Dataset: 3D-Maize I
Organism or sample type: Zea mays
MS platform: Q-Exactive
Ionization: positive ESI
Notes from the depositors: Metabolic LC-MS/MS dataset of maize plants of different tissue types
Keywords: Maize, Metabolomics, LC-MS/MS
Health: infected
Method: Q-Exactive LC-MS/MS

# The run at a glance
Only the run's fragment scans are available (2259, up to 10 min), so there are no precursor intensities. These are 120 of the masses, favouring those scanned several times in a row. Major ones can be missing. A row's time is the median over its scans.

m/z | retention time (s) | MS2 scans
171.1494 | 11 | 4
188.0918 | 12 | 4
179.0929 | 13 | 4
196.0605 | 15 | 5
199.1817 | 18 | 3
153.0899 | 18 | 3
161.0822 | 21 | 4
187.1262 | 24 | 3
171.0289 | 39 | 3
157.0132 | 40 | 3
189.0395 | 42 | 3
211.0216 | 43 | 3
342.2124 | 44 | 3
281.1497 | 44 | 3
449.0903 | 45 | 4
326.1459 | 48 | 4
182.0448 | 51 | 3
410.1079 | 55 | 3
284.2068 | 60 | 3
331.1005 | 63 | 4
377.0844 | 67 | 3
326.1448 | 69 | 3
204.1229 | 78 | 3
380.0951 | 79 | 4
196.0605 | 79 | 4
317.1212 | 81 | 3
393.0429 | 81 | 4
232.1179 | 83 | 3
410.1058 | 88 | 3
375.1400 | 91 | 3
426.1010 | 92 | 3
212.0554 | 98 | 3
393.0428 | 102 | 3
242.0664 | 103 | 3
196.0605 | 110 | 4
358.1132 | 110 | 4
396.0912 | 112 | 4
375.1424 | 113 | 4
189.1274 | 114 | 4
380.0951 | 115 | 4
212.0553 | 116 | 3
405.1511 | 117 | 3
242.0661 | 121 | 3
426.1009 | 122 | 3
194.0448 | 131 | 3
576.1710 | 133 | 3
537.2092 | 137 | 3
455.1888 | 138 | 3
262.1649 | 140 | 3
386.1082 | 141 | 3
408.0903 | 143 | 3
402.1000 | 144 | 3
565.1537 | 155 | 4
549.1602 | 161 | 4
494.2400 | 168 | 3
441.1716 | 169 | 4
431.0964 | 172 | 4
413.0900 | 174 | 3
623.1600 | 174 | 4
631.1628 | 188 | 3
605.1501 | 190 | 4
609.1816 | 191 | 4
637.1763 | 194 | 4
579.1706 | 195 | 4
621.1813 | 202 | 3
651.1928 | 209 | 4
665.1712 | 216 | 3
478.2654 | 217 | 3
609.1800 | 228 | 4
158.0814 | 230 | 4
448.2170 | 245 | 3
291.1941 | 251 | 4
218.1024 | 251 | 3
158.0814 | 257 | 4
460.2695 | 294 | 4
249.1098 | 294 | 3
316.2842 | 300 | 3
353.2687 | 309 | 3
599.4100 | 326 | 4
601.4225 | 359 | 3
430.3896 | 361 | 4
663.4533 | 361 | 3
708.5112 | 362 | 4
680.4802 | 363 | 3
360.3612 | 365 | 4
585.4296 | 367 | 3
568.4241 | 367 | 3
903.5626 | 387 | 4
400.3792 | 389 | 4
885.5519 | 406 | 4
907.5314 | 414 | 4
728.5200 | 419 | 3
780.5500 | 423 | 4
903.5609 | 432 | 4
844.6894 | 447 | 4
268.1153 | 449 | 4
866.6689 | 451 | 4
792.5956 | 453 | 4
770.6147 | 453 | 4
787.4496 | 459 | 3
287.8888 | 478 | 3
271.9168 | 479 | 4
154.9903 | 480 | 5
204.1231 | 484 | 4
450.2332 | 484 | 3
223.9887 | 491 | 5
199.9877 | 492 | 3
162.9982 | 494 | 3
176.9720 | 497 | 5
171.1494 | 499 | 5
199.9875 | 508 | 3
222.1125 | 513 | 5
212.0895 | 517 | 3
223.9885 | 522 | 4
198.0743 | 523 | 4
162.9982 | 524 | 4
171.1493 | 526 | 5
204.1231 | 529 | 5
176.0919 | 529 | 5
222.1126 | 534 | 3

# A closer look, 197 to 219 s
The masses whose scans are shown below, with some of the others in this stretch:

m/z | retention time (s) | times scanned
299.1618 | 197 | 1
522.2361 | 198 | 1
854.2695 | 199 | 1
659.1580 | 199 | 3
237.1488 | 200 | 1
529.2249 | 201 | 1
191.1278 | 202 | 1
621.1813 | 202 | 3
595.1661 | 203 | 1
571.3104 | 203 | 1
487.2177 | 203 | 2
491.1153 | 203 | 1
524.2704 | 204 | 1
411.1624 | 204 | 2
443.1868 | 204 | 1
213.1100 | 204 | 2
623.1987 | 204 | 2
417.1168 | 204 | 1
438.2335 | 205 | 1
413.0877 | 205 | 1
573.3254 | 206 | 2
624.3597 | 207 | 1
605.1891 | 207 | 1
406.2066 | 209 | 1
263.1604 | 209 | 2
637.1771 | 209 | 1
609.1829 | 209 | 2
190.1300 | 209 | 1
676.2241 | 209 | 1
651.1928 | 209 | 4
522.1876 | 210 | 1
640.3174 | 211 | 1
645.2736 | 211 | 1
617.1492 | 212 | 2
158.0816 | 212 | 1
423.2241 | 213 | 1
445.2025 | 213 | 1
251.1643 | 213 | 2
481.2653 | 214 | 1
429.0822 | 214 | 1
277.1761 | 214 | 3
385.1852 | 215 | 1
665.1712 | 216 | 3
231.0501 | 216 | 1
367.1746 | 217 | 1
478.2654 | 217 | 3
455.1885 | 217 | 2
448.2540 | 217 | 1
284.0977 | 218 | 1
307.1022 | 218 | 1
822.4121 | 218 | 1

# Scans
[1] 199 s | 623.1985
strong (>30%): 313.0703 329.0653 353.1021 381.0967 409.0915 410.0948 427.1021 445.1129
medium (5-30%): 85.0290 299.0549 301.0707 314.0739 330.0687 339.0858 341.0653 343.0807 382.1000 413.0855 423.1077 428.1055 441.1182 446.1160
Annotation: C29H35O15+; most likely C29H34O15 as [M+H]+. No structure assigned. Estimated probability 0.92. Class: Flavonoids.
Peak formulas, by exact mass: 85.0290 = C4H5O2+; 299.0549 = C16H11O6+; 301.0707 = C16H13O6+; 313.0703 = C17H13O6+; 329.0653 = C17H13O7+; 339.0858 = C19H15O6+; 341.0653 = C18H13O7+; 343.0807 = C18H15O7+; 353.1021 = C20H17O6+; 381.0967 = C21H17O7+; 413.0855 = C21H17O9+; 427.1021 = C22H19O9+ (C7H16O6 lost); 441.1182 = C23H21O9+ (C6H14O6 lost); 445.1129 = C22H21O10+ (C7H14O5 lost)

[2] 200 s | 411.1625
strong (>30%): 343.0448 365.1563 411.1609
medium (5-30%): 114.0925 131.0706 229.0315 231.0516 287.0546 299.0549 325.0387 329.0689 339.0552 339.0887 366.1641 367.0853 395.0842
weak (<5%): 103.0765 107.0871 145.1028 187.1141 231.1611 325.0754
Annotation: Neutral losses: CH2O2 to 365.1563. Fragments with one fitting formula: 114.0925 C6H12NO+, 103.0765 C5H11O2+.

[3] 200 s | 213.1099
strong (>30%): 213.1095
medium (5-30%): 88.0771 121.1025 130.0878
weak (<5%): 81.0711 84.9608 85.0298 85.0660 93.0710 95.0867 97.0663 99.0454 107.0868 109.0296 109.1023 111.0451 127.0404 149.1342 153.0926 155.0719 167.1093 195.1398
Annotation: Ion formula probably C9H18NaO4+. Another ion of the same compound would help confirm this.

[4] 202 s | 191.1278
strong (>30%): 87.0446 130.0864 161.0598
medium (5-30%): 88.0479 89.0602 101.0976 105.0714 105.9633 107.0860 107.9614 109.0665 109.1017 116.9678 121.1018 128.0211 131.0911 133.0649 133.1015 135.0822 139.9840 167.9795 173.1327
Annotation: C9H19O4+; most likely C9H18O4 as [M+H]+. No structure assigned. Some main peaks are unassigned, so the spectrum may be mixed.

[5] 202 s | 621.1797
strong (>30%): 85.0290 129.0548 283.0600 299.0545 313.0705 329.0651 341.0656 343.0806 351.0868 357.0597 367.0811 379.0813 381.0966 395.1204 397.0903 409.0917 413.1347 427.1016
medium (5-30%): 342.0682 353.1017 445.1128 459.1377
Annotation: C29H33O15+; most likely C29H32O15 as [M+H]+. No structure assigned. This scan alone may not settle the call. Estimated probability 0.87.
Peak formulas, by exact mass: 85.0290 = C4H5O2+; 129.0548 = C6H9O3+; 283.0600 = C16H11O5+; 299.0545 = C16H11O6+; 313.0705 = C17H13O6+; 329.0651 = C17H13O7+; 341.0656 = C18H13O7+; 343.0806 = C18H15O7+; 351.0868 = C20H15O6+; 353.1017 = C20H17O6+; 357.0597 = C18H13O8+; 367.0811 = C20H15O7+; 379.0813 = C21H15O7+; 381.0966 = C21H17O7+; 395.1204 = C15H23O12+; 409.0917 = C22H17O8+; 427.1016 = C22H19O9+ (C7H14O6 lost); 445.1128 = C22H21O10+ (C7H12O5 lost)

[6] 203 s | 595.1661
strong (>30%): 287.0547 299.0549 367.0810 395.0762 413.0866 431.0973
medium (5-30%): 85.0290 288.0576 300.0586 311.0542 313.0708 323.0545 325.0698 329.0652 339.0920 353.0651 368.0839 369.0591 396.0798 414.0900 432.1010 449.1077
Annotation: Ion formula C27H31O15+; adduct and structure open. Estimated probability 1.00.
Peak formulas, by exact mass: 85.0290 = C4H5O2+; 287.0547 = C15H11O6+; 299.0549 = C16H11O6+; 311.0542 = C17H11O6+; 313.0708 = C17H13O6+; 323.0545 = C18H11O6+; 325.0698 = C18H13O6+; 329.0652 = C17H13O7+; 339.0920 = C12H19O11+; 353.0651 = C19H13O7+; 367.0810 = C20H15O7+; 413.0866 = C21H17O9+ (C6H14O6 lost); 431.0973 = C21H19O10+ (C6H12O5 lost); 449.1077 = C21H21O11+ (C6H10O4 lost)

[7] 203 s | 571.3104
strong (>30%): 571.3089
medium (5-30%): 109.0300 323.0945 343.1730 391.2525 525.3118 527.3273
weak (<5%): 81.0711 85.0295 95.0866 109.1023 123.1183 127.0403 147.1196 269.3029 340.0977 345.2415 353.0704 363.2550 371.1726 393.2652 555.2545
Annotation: Fragments with one fitting formula: 109.1023 C8H13+, 95.0866 C7H11+, 85.0295 C4H5O2+.

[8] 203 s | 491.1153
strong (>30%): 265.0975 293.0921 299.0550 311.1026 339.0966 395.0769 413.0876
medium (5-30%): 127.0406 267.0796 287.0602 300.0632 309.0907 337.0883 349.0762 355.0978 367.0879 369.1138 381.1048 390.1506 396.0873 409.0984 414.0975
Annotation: Ion formula probably C23H23O12+. This scan alone may not settle the call. Estimated probability 0.57.
Peak formulas, by exact mass: 267.0796 = C20H11O+; 287.0602 = C8H15O11+; 299.0550 = C16H11O6+ (C7H12O6 lost); 300.0632 = C16H12O6+•; 309.0907 = C22H13O2+; 349.0762 = C13H17O11+ (C10H6O lost); 395.0769 = C21H15O8+; 396.0873 = C21H16O8+•; 413.0876 = C21H17O9+ (C2H6O3 lost); 414.0975 = C21H18O9+•

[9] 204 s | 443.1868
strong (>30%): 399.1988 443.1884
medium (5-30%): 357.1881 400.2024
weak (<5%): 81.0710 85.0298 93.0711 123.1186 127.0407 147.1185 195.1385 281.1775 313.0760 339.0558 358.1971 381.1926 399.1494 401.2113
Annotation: C19H32NaO10+; most likely C19H32O10 as [M+Na]+. No structure assigned. Another ion of the same compound would help confirm this. Estimated probability 0.83.
Peak formulas, by exact mass: 195.1385 = C12H19O2+; 357.1881 = C16H30NaO7+ (C3H2O3 lost); 399.1988 = C18H32NaO8+ (CO2 lost); 443.1884 = C19H32NaO10+ (precursor)

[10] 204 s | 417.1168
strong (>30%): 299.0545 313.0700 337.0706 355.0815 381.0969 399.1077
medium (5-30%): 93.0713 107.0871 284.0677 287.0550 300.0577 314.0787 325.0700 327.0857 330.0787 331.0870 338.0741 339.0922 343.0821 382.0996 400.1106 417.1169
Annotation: Tentatively CC1OC(c2c(O)cc(O)c3c(=O)cc(-c4ccc(O)c(O)c4)oc23)CC(O)C1O or a related isomer (C21H20O9, [M+H]+). Estimated probability 0.50. Class: Flavonoids.
Peak formulas, by exact mass: 284.0677 = C16H12O5+•; 287.0550 = C15H11O6+ (C6H10O3 lost); 299.0545 = C16H11O6+ (C5H10O3 lost); 313.0700 = C17H13O6+ (C4H8O3 lost); 314.0787 = C17H14O6+•; 325.0700 = C18H13O6+ (C3H8O3 lost); 327.0857 = C18H15O6+ (C3H6O3 lost); 337.0706 = C19H13O6+; 343.0821 = C18H15O7+ (C3H6O2 lost); 355.0815 = C19H15O7+ (C2H6O2 lost); 381.0969 = C21H17O7+ (2 H2O lost); 399.1077 = C21H19O8+ (H2O lost); 417.1169 = C21H21O9+ (precursor)
Possible structures for C21H20O9 [M+H]+ (probability): CC1OC(c2c(O)cc(O)c3c(=O)cc(-c4ccc(O)c(O)c4)oc23)CC(O)C1O (0.13); CC1OC(c2c(O)cc3oc(-c4ccc(O)c(O)c4)cc(=O)c3c2O)CC(O)C1O (0.04); something else (0.83)

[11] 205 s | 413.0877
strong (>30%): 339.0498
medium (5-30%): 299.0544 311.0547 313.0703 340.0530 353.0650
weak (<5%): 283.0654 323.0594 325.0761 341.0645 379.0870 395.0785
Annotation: Ion formula probably C21H17O9+. Possibly formed in the source. Estimated probability 0.83.
Peak formulas, by exact mass: 299.0544 = C16H11O6+ (C5H6O3 lost); 311.0547 = C17H11O6+ (C4H6O3 lost); 313.0703 = C17H13O6+ (C4H4O3 lost); 339.0498 = C18H11O7+ (C3H6O2 lost); 353.0650 = C19H13O7+ (C2H4O2 lost); 395.0785 = C21H15O8+ (H2O lost)

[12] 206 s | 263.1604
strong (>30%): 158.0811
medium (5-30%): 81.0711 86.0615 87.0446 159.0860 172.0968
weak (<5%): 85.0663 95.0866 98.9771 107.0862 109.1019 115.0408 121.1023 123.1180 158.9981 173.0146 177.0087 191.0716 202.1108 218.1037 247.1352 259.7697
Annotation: Ion formula probably C11H23N2O5+. Estimated probability 0.80.
Peak formulas, by exact mass: 81.0711 = C6H9+ (C5H14N2O5 lost); 87.0446 = C4H7O2+ (C7H16N2O3 lost); 107.0862 = C8H11+; 158.0811 = C7H12NO3+ (C4H11NO2 lost); 172.0968 = C8H14NO3+ (C3H9NO2 lost)
Possible structures (probability): NCCOCCOCCNC(=O)CCCC(=O)O as [M+H]+ (0.06); 2-(butanoylamino)-5-ethoxy-5-oxopentanoic acid, CCCC(=O)NC(CCC(=O)OCC)C(=O)O as [M+NH4]+ (0.06); something else (0.88)

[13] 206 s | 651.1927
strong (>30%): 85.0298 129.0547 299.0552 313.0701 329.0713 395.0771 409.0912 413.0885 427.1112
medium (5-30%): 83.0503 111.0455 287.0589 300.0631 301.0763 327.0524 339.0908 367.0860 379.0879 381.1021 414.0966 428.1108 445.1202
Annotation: C30H35O16+; most likely C30H34O16 as [M+H]+. No structure assigned. Estimated probability 0.93. Class: Flavonoids.
Peak formulas, by exact mass: 83.0503 = C5H7O+; 129.0547 = C6H9O3+; 299.0552 = C16H11O6+; 300.0631 = C16H12O6+•; 301.0763 = C9H17O11+; 313.0701 = C17H13O6+; 327.0524 = C17H11O7+; 329.0713 = C10H17O12+; 367.0860 = C13H19O12+; 379.0879 = C14H19O12+; 381.1021 = C14H21O12+; 395.0771 = C21H15O8+; 409.0912 = C22H17O8+; 413.0885 = C21H17O9+; 414.0966 = C21H18O9+•; 427.1112 = C15H23O14+; 428.1108 = C22H20O9+•; 445.1202 = C15H25O15+

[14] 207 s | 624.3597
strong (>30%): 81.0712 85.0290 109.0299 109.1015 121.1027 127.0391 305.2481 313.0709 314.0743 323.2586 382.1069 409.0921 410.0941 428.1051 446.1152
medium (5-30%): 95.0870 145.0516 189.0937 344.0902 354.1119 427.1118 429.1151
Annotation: Ion formula probably C29H54NO13+.

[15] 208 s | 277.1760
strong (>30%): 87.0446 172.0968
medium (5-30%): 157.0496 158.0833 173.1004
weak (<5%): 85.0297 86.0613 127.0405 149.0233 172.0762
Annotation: Ion formula probably C12H25N2O5+. Estimated probability 0.90.
Peak formulas, by exact mass: 87.0446 = C4H7O2+ (C8H18N2O3 lost); 149.0233 = C8H5O3+; 172.0968 = C8H14NO3+ (C4H11NO2 lost)

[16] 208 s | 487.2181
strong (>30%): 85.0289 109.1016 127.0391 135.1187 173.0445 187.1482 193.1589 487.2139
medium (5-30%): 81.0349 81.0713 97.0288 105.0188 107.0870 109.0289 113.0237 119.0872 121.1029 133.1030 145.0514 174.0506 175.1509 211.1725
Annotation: Fragments with one fitting formula: 113.0237 C5H5O3+, 109.1016 C8H13+, 109.0289 C6H5O2+, 105.0188 C3H5O4+, 97.0288 C5H5O2+, 85.0289 C4H5O2+.

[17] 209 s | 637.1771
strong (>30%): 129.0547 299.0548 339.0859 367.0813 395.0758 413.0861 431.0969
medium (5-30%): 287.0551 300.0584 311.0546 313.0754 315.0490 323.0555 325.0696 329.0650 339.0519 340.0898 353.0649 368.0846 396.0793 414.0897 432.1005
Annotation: C29H33O16+; most likely C29H32O16 as [M+H]+. No structure assigned. Estimated probability 0.99.
Peak formulas, by exact mass: 129.0547 = C6H9O3+; 287.0551 = C15H11O6+; 299.0548 = C16H11O6+; 311.0546 = C17H11O6+; 315.0490 = C16H11O7+; 323.0555 = C18H11O6+; 329.0650 = C17H13O7+; 339.0519 = C18H11O7+; 339.0859 = C19H15O6+; 353.0649 = C19H13O7+; 367.0813 = C20H15O7+; 395.0758 = C21H15O8+; 413.0861 = C21H17O9+; 431.0969 = C21H19O10+

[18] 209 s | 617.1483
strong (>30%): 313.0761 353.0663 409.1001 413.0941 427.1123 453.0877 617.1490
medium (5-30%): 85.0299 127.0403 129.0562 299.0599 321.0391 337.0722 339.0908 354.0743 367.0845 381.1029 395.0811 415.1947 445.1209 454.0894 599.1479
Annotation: Tentatively 2''-O-rhamnosylisoorietin, CC1OC(OC2C(c3c(O)cc4oc(-c5ccc(O)c(O)c5)cc(=O)c4c3O)OC(CO)C(O)C2O)C(O)C(O)C1O or a related isomer (C27H30O15, [M+Na]+). Estimated probability 0.68.
Peak formulas, by exact mass: 299.0599 = C7H16NaO11+; 337.0722 = C19H13O6+; 339.0908 = C10H20NaO11+; 353.0663 = C19H13O7+; 354.0743 = C19H14O7+•; 367.0845 = C11H20NaO12+; 409.1001 = C15H21O13+; 413.0941 = C14H21O14+; 445.1209 = C15H25O15+ (C12H5Na lost); 617.1490 = C27H30NaO15+ (precursor)

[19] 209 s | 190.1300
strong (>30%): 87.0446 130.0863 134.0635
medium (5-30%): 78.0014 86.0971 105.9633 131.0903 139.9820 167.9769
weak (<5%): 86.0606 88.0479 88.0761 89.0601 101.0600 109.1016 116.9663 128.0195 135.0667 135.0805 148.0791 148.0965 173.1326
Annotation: Not annotated.

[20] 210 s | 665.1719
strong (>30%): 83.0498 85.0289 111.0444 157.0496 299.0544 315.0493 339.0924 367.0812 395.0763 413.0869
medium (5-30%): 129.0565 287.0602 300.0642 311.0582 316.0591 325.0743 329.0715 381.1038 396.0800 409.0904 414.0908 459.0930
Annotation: C30H33O17+; most likely C30H32O17 as [M+H]+. No structure assigned. Estimated probability 0.92.
Peak formulas, by exact mass: 83.0498 = C5H7O+; 85.0289 = C4H5O2+; 111.0444 = C6H7O2+; 157.0496 = C7H9O4+; 287.0602 = C8H15O11+; 299.0544 = C16H11O6+; 300.0642 = C16H12O6+•; 315.0493 = C16H11O7+; 316.0591 = C16H12O7+•; 329.0715 = C10H17O12+; 339.0924 = C12H19O11+; 367.0812 = C20H15O7+; 381.1038 = C14H21O12+; 395.0763 = C21H15O8+; 413.0869 = C21H17O9+; 459.0930 = C22H19O11+

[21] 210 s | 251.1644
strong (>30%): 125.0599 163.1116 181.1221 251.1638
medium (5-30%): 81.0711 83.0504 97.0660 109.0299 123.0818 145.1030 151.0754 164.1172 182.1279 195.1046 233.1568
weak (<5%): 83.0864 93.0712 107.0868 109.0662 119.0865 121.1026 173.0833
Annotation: C15H23O3+; most likely C15H22O3 as [M+H]+. No structure assigned. Estimated probability 0.91.
Peak formulas, by exact mass: 81.0711 = C6H9+ (C9H14O3 lost); 83.0504 = C5H7O+ (C10H16O2 lost); 83.0864 = C6H11+ (C9H12O3 lost); 97.0660 = C6H9O+ (C9H14O2 lost); 119.0865 = C9H11+ (C6H12O3 lost); 125.0599 = C7H9O2+ (C8H14O lost); 151.0754 = C9H11O2+ (C6H12O lost); 163.1116 = C11H15O+ (C4H8O2 lost); 181.1221 = C11H17O2+ (C4H6O lost); 251.1638 = C15H23O3+ (precursor)

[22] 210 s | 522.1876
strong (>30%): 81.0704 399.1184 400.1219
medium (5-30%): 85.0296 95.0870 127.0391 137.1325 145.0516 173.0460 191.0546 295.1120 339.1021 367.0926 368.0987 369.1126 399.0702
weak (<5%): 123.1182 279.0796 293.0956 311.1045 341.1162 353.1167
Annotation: Fragments with one fitting formula: 137.1325 C10H17+, 81.0704 C6H9+.

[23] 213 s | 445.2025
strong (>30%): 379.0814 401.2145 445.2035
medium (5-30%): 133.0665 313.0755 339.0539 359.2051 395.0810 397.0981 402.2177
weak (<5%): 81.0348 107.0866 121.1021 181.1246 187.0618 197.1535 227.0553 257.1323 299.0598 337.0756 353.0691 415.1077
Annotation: Neutral losses: CO2 to 401.2145. Fragments with one fitting formula: 121.1021 C9H13+, 107.0866 C8H11+.

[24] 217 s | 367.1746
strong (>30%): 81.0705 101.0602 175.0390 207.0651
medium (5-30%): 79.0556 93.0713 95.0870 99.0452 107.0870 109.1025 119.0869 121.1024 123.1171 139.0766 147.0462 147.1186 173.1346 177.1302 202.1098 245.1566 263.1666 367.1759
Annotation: Fragments with one fitting formula: 139.0766 C8H11O2+, 123.1171 C9H15+, 121.1024 C9H13+, 101.0602 C5H9O2+, 99.0452 C5H7O2+, 81.0705 C6H9+.

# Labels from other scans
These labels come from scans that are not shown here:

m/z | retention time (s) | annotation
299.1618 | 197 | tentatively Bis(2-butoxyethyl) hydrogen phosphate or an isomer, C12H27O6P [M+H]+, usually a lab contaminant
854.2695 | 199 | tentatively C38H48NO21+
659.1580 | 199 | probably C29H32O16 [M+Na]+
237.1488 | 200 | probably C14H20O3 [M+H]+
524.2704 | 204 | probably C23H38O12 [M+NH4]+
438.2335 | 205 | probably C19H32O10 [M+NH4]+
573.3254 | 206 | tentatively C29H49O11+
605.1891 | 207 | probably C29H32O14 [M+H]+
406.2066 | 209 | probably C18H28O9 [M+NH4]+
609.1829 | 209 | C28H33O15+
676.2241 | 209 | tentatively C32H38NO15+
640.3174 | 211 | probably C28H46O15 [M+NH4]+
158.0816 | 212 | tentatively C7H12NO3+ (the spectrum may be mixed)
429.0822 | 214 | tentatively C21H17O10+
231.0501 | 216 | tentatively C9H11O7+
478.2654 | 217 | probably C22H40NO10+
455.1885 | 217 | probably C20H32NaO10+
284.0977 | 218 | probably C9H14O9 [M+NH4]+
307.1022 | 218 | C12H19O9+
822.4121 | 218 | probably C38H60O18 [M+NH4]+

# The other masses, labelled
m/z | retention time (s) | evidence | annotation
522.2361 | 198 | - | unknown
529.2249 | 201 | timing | probably [M+Na]+ of the molecule that gives 524.2704 (C23H38O12)
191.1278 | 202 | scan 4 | probably C9H18O4 [M+H]+ (the spectrum may be mixed)
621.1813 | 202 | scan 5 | probably C29H32O15 [M+H]+
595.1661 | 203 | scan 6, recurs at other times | C27H31O15+ (perhaps background, or a peak's tail)
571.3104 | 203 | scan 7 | unknown
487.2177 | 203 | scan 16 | unknown
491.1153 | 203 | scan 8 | tentatively C23H23O12+
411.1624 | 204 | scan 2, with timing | probably [M+Na]+ of the molecule that gives 406.2066 (C18H28O9)
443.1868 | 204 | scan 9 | probably C19H32O10 [M+Na]+
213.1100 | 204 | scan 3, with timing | probably [M+Na]+ of the molecule that gives 191.1278 (C9H18O4)
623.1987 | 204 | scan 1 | probably C29H34O15 [M+H]+
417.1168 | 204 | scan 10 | tentatively CC1OC(c2c(O)cc(O)c3c(=O)cc(-c4ccc(O)c(O)c4)oc23)CC(O)C1O or an isomer, C21H20O9 [M+H]+
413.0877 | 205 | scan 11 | tentatively C21H17O9+
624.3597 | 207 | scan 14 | tentatively C29H54NO13+
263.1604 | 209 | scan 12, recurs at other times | tentatively C11H23N2O5+ (perhaps background, or a peak's tail)
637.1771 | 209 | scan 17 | probably C29H32O16 [M+H]+
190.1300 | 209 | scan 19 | unknown
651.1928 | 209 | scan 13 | probably C30H34O16 [M+H]+
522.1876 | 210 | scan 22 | unknown
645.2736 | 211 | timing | probably [M+Na]+ of the molecule that gives 640.3174 (C28H46O15)
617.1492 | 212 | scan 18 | tentatively 2''-O-rhamnosylisoorietin or an isomer, C27H30O15 [M+Na]+
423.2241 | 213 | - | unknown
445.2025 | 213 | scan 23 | unknown
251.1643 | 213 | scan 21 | probably C15H22O3 [M+H]+
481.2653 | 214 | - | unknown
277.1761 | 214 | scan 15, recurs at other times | tentatively C12H25N2O5+ (perhaps background, or a peak's tail)
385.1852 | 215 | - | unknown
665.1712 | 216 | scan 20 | probably C30H32O17 [M+H]+
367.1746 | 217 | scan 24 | unknown
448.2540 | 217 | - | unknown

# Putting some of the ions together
- At 202 s, 2 masses probably come from one molecule, C9H18O4: 191.1278 [M+H]+ and 213.1100 [M+Na]+.
- At 204 s, 2 masses probably come from one molecule, C23H38O12: 524.2704 [M+NH4]+ and 529.2249 [M+Na]+.
- At 209 s, 2 masses probably come from one molecule, C18H28O9: 406.2066 [M+NH4]+ and 411.1624 [M+Na]+.
- At 211 s, 2 masses probably come from one molecule, C28H46O15: 640.3174 [M+NH4]+ and 645.2736 [M+Na]+.